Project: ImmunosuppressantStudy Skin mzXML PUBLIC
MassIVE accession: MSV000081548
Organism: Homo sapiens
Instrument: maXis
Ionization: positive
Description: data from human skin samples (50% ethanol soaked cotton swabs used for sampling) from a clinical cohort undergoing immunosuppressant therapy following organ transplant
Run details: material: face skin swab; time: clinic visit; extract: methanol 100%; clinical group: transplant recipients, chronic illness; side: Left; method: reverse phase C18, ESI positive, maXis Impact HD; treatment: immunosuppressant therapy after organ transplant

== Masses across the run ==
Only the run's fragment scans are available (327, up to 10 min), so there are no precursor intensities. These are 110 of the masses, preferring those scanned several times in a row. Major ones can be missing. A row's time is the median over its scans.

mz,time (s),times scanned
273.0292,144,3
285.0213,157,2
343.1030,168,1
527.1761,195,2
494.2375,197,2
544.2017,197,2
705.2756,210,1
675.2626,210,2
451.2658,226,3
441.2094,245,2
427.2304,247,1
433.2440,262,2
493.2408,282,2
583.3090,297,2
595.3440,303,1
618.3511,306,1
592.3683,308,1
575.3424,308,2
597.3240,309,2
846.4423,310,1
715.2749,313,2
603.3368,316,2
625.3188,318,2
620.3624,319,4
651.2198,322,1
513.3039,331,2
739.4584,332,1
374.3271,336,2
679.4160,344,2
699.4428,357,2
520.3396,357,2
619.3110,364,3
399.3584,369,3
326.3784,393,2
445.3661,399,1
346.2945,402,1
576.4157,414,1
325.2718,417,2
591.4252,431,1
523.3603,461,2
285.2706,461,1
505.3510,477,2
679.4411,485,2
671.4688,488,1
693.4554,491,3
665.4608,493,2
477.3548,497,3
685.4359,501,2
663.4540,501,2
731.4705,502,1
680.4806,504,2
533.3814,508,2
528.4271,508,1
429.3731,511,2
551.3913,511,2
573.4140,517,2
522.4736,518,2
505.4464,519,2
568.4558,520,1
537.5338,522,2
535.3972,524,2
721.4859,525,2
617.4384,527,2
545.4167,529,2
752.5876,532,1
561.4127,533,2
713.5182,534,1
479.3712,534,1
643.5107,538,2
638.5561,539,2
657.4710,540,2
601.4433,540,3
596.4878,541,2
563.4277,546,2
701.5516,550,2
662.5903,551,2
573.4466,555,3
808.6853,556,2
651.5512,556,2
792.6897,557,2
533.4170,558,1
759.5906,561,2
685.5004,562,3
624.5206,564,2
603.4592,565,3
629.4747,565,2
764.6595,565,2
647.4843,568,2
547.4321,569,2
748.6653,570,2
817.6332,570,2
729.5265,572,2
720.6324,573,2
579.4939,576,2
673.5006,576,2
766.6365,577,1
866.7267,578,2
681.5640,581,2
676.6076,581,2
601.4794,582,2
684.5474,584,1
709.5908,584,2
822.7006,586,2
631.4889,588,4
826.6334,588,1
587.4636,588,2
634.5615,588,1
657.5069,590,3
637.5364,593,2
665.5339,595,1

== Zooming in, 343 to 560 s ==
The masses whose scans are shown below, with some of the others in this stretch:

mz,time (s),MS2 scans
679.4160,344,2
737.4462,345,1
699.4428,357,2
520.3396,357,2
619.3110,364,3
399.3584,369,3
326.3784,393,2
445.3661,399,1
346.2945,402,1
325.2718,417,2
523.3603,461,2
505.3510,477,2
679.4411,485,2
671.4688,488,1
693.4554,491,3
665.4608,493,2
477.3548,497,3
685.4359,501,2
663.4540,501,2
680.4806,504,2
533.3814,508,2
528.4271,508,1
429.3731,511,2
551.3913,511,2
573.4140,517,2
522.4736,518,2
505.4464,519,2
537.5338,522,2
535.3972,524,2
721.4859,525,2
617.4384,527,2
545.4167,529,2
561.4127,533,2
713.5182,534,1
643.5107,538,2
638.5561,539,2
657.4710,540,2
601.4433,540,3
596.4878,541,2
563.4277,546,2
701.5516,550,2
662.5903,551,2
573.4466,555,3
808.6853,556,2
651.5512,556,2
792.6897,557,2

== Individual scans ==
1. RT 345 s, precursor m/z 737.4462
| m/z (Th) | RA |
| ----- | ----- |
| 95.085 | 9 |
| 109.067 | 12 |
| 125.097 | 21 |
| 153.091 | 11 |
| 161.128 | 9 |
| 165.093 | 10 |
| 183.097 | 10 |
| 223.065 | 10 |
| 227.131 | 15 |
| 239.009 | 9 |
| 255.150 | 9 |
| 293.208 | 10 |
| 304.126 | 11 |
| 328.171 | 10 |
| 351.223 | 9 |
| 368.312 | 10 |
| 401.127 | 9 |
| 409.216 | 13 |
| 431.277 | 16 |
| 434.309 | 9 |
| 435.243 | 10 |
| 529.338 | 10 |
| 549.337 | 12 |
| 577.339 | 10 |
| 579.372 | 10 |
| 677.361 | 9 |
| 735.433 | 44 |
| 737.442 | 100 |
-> Fragments with one fitting formula: 95.085 C7H11+. Formula: undetermined. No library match.

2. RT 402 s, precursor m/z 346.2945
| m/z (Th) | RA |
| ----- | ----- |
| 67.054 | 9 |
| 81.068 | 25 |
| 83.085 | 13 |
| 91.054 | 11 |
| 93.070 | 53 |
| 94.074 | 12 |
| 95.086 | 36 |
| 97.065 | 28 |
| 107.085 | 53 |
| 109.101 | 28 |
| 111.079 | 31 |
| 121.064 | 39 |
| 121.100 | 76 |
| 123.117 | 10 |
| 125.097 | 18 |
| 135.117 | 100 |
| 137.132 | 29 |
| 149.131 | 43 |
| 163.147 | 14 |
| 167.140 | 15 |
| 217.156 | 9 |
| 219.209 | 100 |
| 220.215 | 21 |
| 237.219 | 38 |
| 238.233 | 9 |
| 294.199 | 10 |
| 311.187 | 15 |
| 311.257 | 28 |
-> C19H40NO4+; most likely C19H36O4 as [M+NH4]+. No structure assigned. Class: Glycerolipids.
Peak formulas, by exact mass:
- 67.054 C5H7+
- 83.085 C6H11+
- 91.054 C7H7+
- 93.070 C7H9+
- 95.086 C7H11+
- 97.065 C6H9O+
- 107.085 C8H11+
- 109.101 C8H13+
- 121.064 C8H9O+
- 123.117 C9H15+
- 125.097 C8H13O+
- 135.117 C10H15+
- 137.132 C10H17+
- 163.147 C12H19+
- 311.257 C19H35O3+ (loss of H2O + NH3)

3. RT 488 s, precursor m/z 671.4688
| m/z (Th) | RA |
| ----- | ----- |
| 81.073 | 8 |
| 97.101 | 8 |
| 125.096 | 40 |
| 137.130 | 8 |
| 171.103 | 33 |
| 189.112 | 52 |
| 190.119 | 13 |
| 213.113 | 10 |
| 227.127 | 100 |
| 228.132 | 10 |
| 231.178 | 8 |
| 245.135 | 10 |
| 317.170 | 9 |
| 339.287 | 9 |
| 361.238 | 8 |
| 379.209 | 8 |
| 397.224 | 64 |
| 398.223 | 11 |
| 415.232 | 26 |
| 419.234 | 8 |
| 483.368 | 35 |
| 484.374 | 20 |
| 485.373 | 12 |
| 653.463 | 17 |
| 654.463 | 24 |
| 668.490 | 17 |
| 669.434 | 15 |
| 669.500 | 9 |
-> Best ion formula, uncertain: C37H67O10+.
Peak formulas, by exact mass:
- 97.101 C7H13+
- 125.096 C8H13O+
- 171.103 C9H15O3+
- 189.112 C9H17O4+
- 213.113 C11H17O4+
- 227.127 C12H19O4+
- 361.238 C22H33O4+
- 397.224 C21H33O7+
- 415.232 C21H35O8+
- 483.368 C28H51O6+
- 653.463 C37H65O9+ (loss of H2O)

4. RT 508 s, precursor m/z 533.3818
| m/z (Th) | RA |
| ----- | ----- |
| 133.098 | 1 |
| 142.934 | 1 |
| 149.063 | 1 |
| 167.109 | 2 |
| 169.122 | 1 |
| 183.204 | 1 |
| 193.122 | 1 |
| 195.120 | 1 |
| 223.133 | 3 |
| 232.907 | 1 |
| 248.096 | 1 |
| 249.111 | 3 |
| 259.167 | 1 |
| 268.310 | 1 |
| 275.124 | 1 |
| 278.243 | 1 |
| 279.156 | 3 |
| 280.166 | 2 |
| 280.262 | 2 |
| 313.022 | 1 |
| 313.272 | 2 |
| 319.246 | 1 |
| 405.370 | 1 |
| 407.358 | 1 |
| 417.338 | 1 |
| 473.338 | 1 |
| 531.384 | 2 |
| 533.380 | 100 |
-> Best ion formula, uncertain: C30H54NaO6+. Another ion of the same compound would help confirm this.

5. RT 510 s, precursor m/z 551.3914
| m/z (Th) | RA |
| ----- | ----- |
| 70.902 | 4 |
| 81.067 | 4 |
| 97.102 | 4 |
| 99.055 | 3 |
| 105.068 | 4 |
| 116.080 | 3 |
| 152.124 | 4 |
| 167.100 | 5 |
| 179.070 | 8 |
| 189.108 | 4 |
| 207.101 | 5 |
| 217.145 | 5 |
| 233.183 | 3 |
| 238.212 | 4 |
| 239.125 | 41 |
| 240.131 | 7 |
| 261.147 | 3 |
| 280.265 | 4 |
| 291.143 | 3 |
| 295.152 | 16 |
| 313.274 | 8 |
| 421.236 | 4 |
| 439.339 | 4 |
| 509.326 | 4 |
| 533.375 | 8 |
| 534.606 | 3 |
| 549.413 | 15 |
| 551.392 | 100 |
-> Best ion formula, uncertain: C30H56NaO7+.
Peak formulas, by exact mass:
- 97.102 C7H13+
- 179.070 C10H11O3+
- 207.101 C12H15O3+
- 217.145 C11H21O4+
- 239.125 C11H20NaO4+
- 295.152 C14H24NaO5+
- 313.274 C19H37O3+
- 439.339 C24H48NaO5+
- 551.392 C30H56NaO7+ precursor

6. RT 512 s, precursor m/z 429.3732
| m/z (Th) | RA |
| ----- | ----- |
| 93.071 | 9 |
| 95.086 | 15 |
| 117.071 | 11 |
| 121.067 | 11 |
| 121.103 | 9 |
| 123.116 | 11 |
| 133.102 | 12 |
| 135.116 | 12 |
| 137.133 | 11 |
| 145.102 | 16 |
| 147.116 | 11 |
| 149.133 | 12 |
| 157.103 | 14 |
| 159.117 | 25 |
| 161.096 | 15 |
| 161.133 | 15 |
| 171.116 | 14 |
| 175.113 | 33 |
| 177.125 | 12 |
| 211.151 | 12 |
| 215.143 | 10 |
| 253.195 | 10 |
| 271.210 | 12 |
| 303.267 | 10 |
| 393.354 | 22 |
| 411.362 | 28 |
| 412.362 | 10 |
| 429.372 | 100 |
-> C29H49O2+; most likely C29H48O2 as [M+H]+. No structure assigned. Class: Steroids and steroid derivatives.
Peak formulas, by exact mass:
- 93.071 C7H9+
- 95.086 C7H11+
- 133.102 C10H13+
- 135.116 C10H15+
- 137.133 C10H17+
- 145.102 C11H13+
- 147.116 C11H15+
- 149.133 C11H17+
- 159.117 C12H15+
- 161.096 C11H13O+
- 161.133 C12H17+
- 175.113 C12H15O+
- 215.143 C15H19O+
- 303.267 C21H35O+
- 393.354 C29H45+ (loss of 2 H2O)
- 411.362 C29H47O+ (loss of H2O)
- 429.372 C29H49O2+ precursor
Chance of each structure for C29H48O2 [M+H]+:
- CCC(CCC(C)C1CCC2C3C(=O)C=C4CC(O)CCC4(C)C3CCC12C)C(C)C: 0.45
- Stigmastane-3,6-dione, CCC(CCC(C)C1CCC2C3CC(=O)C4CC(=O)CCC4(C)C3CCC12C)C(C)C: 0.08
- CCC(CCC(C)C1CCC2C3C(C=O)=C4CC(O)CCC4(C)C3CCC12C)C(C)C: 0.05
- other: 0.42

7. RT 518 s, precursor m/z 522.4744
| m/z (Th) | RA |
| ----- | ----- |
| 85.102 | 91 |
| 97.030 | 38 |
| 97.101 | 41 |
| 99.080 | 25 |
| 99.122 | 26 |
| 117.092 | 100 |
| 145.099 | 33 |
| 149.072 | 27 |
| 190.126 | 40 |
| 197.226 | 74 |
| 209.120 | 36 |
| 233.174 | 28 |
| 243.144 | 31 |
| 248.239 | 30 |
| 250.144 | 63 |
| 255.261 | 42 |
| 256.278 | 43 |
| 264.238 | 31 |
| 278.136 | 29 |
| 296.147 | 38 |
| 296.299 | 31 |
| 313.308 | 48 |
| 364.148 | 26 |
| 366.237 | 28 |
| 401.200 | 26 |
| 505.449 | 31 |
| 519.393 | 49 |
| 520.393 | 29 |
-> Mass differences fit NH3 to 505.449. Fragments with one fitting formula: 117.092 C6H13O2+, 97.101 C7H13+. Formula: undetermined. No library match.

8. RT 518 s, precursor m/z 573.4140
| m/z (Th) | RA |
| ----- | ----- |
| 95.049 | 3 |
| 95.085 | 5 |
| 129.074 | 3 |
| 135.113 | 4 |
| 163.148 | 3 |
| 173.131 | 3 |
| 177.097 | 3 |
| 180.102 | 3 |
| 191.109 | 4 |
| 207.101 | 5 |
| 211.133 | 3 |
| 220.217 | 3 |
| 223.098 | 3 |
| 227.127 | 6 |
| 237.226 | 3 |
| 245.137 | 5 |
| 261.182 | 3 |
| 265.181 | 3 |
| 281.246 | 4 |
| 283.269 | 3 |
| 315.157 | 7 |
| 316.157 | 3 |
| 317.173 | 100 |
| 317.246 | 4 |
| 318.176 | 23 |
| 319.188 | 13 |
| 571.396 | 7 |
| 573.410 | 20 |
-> C33H58NaO6+; most likely C33H58O6 as [M+Na]+. No structure assigned.
Peak formulas, by exact mass:
- 95.085 C7H11+
- 207.101 C12H15O3+
- 281.246 C16H34NaO2+
- 317.173 C17H26NaO4+
- 317.246 C19H34NaO2+
- 319.188 C17H28NaO4+
- 573.410 C33H58NaO6+ precursor

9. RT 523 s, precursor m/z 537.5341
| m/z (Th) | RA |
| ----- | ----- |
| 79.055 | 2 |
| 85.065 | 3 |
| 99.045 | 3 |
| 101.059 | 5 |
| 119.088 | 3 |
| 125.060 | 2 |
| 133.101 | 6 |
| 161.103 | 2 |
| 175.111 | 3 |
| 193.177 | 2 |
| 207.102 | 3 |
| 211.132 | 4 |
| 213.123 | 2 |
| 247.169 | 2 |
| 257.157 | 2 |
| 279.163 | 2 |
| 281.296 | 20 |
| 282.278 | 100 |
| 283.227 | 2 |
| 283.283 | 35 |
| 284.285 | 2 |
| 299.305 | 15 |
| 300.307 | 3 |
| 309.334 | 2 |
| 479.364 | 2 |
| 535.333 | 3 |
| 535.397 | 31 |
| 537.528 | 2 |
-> Best ion formula, uncertain: C34H69N2O2+. This scan alone may not settle the call.
Peak formulas, by exact mass:
- 101.059 C5H9O2+
- 133.101 C10H13+
- 281.296 C18H37N2+
- 282.278 C18H36NO+
- 299.305 C18H39N2O+
Chance of each structure for C34H68N2O2 [M+H]+:
- N-[2-(hexadecanoylamino)ethyl]hexadecanamide, CCCCCCCCCCCCCCCC(=O)NCCNC(=O)CCCCCCCCCCCCCCC: 0.25
- 2-hexyl-N-[2-(2-hexyldecanoylamino)ethyl]decanamide, CCCCCCCCC(CCCCCC)C(=O)NCCNC(=O)C(CCCCCC)CCCCCCCC: 0.03
- other: 0.72

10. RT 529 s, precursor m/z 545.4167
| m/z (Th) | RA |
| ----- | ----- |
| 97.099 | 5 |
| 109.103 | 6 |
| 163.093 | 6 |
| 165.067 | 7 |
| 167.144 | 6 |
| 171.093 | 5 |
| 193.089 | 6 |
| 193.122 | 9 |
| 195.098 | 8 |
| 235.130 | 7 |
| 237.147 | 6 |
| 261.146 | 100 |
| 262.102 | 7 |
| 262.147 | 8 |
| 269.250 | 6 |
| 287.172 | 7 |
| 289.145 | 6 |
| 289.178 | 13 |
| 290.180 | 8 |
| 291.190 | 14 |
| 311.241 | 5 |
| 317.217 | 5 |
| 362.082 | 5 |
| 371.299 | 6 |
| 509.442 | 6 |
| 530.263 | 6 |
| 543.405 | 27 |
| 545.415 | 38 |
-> Best ion formula, uncertain: C32H58NaO5+. This scan alone may not settle the call.
Peak formulas, by exact mass:
- 167.144 C11H19O+
- 193.122 C12H17O2+
- 235.130 C12H20NaO3+
- 237.147 C12H22NaO3+
- 261.146 C14H22NaO3+
- 545.415 C32H58NaO5+ precursor

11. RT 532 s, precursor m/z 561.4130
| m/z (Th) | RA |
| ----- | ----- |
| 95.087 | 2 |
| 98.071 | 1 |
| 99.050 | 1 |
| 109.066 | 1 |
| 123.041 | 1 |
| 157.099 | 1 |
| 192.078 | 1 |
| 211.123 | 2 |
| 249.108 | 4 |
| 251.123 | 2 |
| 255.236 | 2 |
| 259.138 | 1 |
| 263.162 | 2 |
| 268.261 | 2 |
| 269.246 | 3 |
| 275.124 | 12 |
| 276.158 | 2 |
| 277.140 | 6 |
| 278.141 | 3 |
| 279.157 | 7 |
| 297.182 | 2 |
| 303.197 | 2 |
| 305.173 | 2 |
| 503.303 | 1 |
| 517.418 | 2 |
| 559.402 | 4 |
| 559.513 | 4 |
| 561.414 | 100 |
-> Best ion formula, uncertain: C32H58NaO6+. Another ion of the same compound would help confirm this.

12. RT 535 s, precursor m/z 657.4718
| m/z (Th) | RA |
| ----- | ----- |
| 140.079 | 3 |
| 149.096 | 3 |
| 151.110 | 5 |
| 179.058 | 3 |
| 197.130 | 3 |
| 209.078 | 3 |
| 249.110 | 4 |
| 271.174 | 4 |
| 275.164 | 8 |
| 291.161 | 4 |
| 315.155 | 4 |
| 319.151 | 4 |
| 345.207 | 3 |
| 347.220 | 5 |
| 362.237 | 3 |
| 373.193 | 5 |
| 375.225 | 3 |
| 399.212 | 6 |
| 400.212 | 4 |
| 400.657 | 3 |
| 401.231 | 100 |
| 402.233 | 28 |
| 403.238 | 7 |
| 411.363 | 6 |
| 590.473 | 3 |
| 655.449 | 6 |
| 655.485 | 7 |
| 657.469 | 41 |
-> C38H66NaO7+; most likely C38H66O7 as [M+Na]+. No structure assigned. This scan alone may not settle the call.
Peak formulas, by exact mass:
- 151.110 C8H16NaO+
- 275.164 C17H23O3+
- 399.212 C22H32NaO5+
- 401.231 C22H34NaO5+
- 411.363 C29H47O+
- 657.469 C38H66NaO7+ precursor

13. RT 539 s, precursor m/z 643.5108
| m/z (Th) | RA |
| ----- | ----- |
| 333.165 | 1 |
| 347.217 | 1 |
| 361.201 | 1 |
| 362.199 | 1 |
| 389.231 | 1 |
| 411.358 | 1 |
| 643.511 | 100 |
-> Composition C35H72NaO8+; not identified further. Another ion of the same compound would help confirm this.

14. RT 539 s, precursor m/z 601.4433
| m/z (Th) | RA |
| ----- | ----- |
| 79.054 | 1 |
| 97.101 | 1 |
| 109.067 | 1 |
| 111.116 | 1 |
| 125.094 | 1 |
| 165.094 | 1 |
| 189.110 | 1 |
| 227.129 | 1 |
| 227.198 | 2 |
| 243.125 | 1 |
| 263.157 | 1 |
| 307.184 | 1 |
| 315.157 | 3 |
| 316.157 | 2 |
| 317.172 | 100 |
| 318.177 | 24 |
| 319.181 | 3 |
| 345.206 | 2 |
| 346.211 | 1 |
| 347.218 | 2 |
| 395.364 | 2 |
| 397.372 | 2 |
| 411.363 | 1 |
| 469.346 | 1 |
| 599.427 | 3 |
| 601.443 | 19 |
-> Best ion formula, uncertain: C37H61O6+. This scan alone may not settle the call.

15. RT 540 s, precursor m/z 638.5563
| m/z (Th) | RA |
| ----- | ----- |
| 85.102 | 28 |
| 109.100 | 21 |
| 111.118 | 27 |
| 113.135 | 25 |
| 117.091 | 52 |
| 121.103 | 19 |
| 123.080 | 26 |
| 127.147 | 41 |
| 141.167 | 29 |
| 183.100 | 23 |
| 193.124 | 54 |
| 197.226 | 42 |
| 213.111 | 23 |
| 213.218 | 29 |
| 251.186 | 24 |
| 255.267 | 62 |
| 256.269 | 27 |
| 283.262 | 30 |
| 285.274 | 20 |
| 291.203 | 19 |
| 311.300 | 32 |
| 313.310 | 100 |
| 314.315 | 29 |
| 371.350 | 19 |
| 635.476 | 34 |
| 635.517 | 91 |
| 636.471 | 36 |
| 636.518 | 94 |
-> Composition C35H76NO8+; not identified further. This scan alone may not settle the call.

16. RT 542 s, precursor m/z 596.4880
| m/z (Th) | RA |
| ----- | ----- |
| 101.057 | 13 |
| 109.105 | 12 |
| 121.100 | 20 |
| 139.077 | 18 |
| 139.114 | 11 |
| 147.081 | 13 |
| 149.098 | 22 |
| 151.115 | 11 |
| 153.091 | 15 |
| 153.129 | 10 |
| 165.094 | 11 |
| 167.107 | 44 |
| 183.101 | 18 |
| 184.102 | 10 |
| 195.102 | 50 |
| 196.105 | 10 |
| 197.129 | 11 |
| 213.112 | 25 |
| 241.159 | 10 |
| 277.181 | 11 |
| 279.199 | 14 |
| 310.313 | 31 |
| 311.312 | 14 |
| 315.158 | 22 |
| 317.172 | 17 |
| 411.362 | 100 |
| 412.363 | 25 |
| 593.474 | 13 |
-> Composition C35H66NO6+; not identified further. This scan alone may not settle the call.

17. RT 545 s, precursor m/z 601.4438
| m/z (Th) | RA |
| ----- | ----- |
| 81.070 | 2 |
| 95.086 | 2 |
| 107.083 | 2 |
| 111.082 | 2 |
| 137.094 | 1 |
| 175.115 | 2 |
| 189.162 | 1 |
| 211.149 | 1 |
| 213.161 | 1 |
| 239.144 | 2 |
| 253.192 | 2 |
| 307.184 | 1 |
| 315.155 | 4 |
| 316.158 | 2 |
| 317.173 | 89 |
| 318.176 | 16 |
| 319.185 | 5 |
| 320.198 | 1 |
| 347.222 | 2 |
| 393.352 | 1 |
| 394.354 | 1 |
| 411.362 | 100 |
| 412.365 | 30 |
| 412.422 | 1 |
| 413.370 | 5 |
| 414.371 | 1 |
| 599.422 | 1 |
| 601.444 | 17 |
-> Best ion formula, uncertain: C37H61O6+. This scan alone may not settle the call.

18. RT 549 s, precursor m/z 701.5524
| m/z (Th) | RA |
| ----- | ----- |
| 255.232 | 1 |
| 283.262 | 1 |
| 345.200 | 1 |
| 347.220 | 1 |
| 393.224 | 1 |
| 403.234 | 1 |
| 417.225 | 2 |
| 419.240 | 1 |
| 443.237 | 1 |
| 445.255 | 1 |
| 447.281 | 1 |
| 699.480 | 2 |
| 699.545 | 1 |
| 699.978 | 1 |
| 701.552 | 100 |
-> Best ion formula, uncertain: C38H78NaO9+. Another ion of the same compound would help confirm this.

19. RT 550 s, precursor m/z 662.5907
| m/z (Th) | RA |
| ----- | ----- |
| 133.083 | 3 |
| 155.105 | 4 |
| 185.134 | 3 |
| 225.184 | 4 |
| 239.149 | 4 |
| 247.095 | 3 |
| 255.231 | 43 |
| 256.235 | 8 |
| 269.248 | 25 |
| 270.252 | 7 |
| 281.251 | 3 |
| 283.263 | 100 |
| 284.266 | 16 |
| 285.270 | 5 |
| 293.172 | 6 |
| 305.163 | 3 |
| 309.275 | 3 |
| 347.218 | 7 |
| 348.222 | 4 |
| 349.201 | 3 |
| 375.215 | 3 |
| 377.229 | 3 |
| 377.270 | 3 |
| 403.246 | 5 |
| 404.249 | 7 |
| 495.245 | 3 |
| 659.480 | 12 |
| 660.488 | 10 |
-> Tentatively CCCCCCCCCCCCCCCC(=O)OCCOCCOCCOCCOCCOCCCCCCCCCCCC or a related isomer (C38H76O7, [M+NH4]+).
Peak formulas, by exact mass:
- 225.184 C14H25O2+
- 255.231 C16H31O2+
- 269.248 C17H33O2+
- 283.263 C18H35O2+

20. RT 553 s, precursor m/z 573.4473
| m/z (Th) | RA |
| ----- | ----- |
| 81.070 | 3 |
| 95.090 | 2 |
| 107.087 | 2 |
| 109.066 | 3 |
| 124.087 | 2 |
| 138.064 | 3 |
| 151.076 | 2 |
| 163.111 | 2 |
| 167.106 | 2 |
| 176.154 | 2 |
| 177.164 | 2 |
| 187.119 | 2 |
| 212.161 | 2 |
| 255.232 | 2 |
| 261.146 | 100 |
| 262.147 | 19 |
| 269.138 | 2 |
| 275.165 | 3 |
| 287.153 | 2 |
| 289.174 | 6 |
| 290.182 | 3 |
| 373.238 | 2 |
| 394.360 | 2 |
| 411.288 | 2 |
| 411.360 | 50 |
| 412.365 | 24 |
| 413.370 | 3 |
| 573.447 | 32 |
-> Best ion formula, uncertain: C36H61O5+. This scan alone may not settle the call.

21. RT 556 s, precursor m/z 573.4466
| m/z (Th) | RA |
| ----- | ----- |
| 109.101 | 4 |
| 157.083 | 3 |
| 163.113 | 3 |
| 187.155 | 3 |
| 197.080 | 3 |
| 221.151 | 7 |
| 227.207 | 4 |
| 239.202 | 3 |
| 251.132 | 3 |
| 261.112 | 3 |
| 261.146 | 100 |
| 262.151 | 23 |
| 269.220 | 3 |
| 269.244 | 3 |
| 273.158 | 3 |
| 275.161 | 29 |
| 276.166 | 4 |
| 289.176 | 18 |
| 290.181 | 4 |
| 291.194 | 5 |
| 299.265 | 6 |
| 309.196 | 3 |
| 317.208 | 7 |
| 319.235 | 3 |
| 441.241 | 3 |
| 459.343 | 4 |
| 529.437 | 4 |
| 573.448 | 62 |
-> Candidate ion formulas, none certain: C31H61N2O7+ 0.21. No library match.

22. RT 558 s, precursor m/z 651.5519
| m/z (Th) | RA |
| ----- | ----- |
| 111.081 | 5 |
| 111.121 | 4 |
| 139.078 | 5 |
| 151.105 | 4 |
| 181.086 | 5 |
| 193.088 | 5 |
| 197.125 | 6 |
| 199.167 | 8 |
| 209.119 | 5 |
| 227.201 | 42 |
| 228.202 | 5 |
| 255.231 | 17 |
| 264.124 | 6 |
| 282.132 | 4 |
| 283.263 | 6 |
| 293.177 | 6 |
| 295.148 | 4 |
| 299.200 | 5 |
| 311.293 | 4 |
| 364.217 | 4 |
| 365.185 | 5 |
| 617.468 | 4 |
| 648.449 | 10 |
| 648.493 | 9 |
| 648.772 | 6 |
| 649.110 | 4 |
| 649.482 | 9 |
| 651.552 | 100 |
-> Fragments with one fitting formula: 111.081 C7H11O+. Formula: undetermined. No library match.

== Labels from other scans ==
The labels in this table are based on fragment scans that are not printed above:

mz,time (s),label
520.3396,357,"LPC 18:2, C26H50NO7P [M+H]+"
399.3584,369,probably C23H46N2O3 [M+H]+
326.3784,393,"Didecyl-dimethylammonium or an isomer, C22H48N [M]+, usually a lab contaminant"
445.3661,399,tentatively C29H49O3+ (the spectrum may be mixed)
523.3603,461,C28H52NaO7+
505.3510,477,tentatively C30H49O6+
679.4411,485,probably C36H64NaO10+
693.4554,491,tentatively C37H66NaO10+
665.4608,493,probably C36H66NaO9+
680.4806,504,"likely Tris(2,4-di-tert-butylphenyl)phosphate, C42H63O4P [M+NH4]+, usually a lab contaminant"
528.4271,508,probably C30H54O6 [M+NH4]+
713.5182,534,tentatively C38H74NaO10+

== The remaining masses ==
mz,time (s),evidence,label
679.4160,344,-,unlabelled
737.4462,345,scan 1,unlabelled
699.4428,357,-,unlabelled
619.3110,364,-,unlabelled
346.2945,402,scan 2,probably C19H36O4 [M+NH4]+
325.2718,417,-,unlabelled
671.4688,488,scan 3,tentatively C37H67O10+
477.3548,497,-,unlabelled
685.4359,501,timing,"probably [M+Na]+ of the molecule that gives 680.4806 (likely Tris(2,4-di-tert-butylphenyl)phosphate), usually a lab contaminant"
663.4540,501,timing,"probably [M+H]+ of the molecule that gives 680.4806 (likely Tris(2,4-di-tert-butylphenyl)phosphate), usually a lab contaminant"
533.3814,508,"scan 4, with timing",probably [M+Na]+ of the molecule that gives 528.4271 (C30H54O6)
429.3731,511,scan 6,probably C29H48O2 [M+H]+
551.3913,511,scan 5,tentatively C30H56NaO7+
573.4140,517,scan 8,probably C33H58O6 [M+Na]+
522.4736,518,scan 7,unlabelled
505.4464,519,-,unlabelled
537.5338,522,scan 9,tentatively C34H69N2O2+
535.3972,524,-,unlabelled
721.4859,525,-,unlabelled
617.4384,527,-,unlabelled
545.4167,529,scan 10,tentatively C32H58NaO5+
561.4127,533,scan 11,tentatively C32H58NaO6+
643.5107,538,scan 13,probably C35H72NaO8+
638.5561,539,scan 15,probably C35H76NO8+
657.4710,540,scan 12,probably C38H66O7 [M+Na]+
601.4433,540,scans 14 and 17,tentatively C37H61O6+
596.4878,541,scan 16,probably C35H66NO6+
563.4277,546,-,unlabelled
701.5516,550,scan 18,tentatively C38H78NaO9+
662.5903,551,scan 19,"tentatively CCCCCCCCCCCCCCCC(=O)OCCOCCOCCOCCOCCOCCCCCCCCCCCC or an isomer, C38H76O7 [M+NH4]+, usually a lab contaminant"
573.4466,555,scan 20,tentatively C36H61O5+
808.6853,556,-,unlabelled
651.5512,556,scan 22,unlabelled
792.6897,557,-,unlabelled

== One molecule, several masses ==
- At 504 s, 3 masses probably come from one molecule, likely Tris(2,4-di-tert-butylphenyl)phosphate (C42H63O4P), usually a lab contaminant: 680.4806 [M+NH4]+, 663.4540 [M+H]+ and 685.4359 [M+Na]+.
- At 508 s, 2 masses probably come from one molecule, C30H54O6: 528.4271 [M+NH4]+ and 533.3814 [M+Na]+.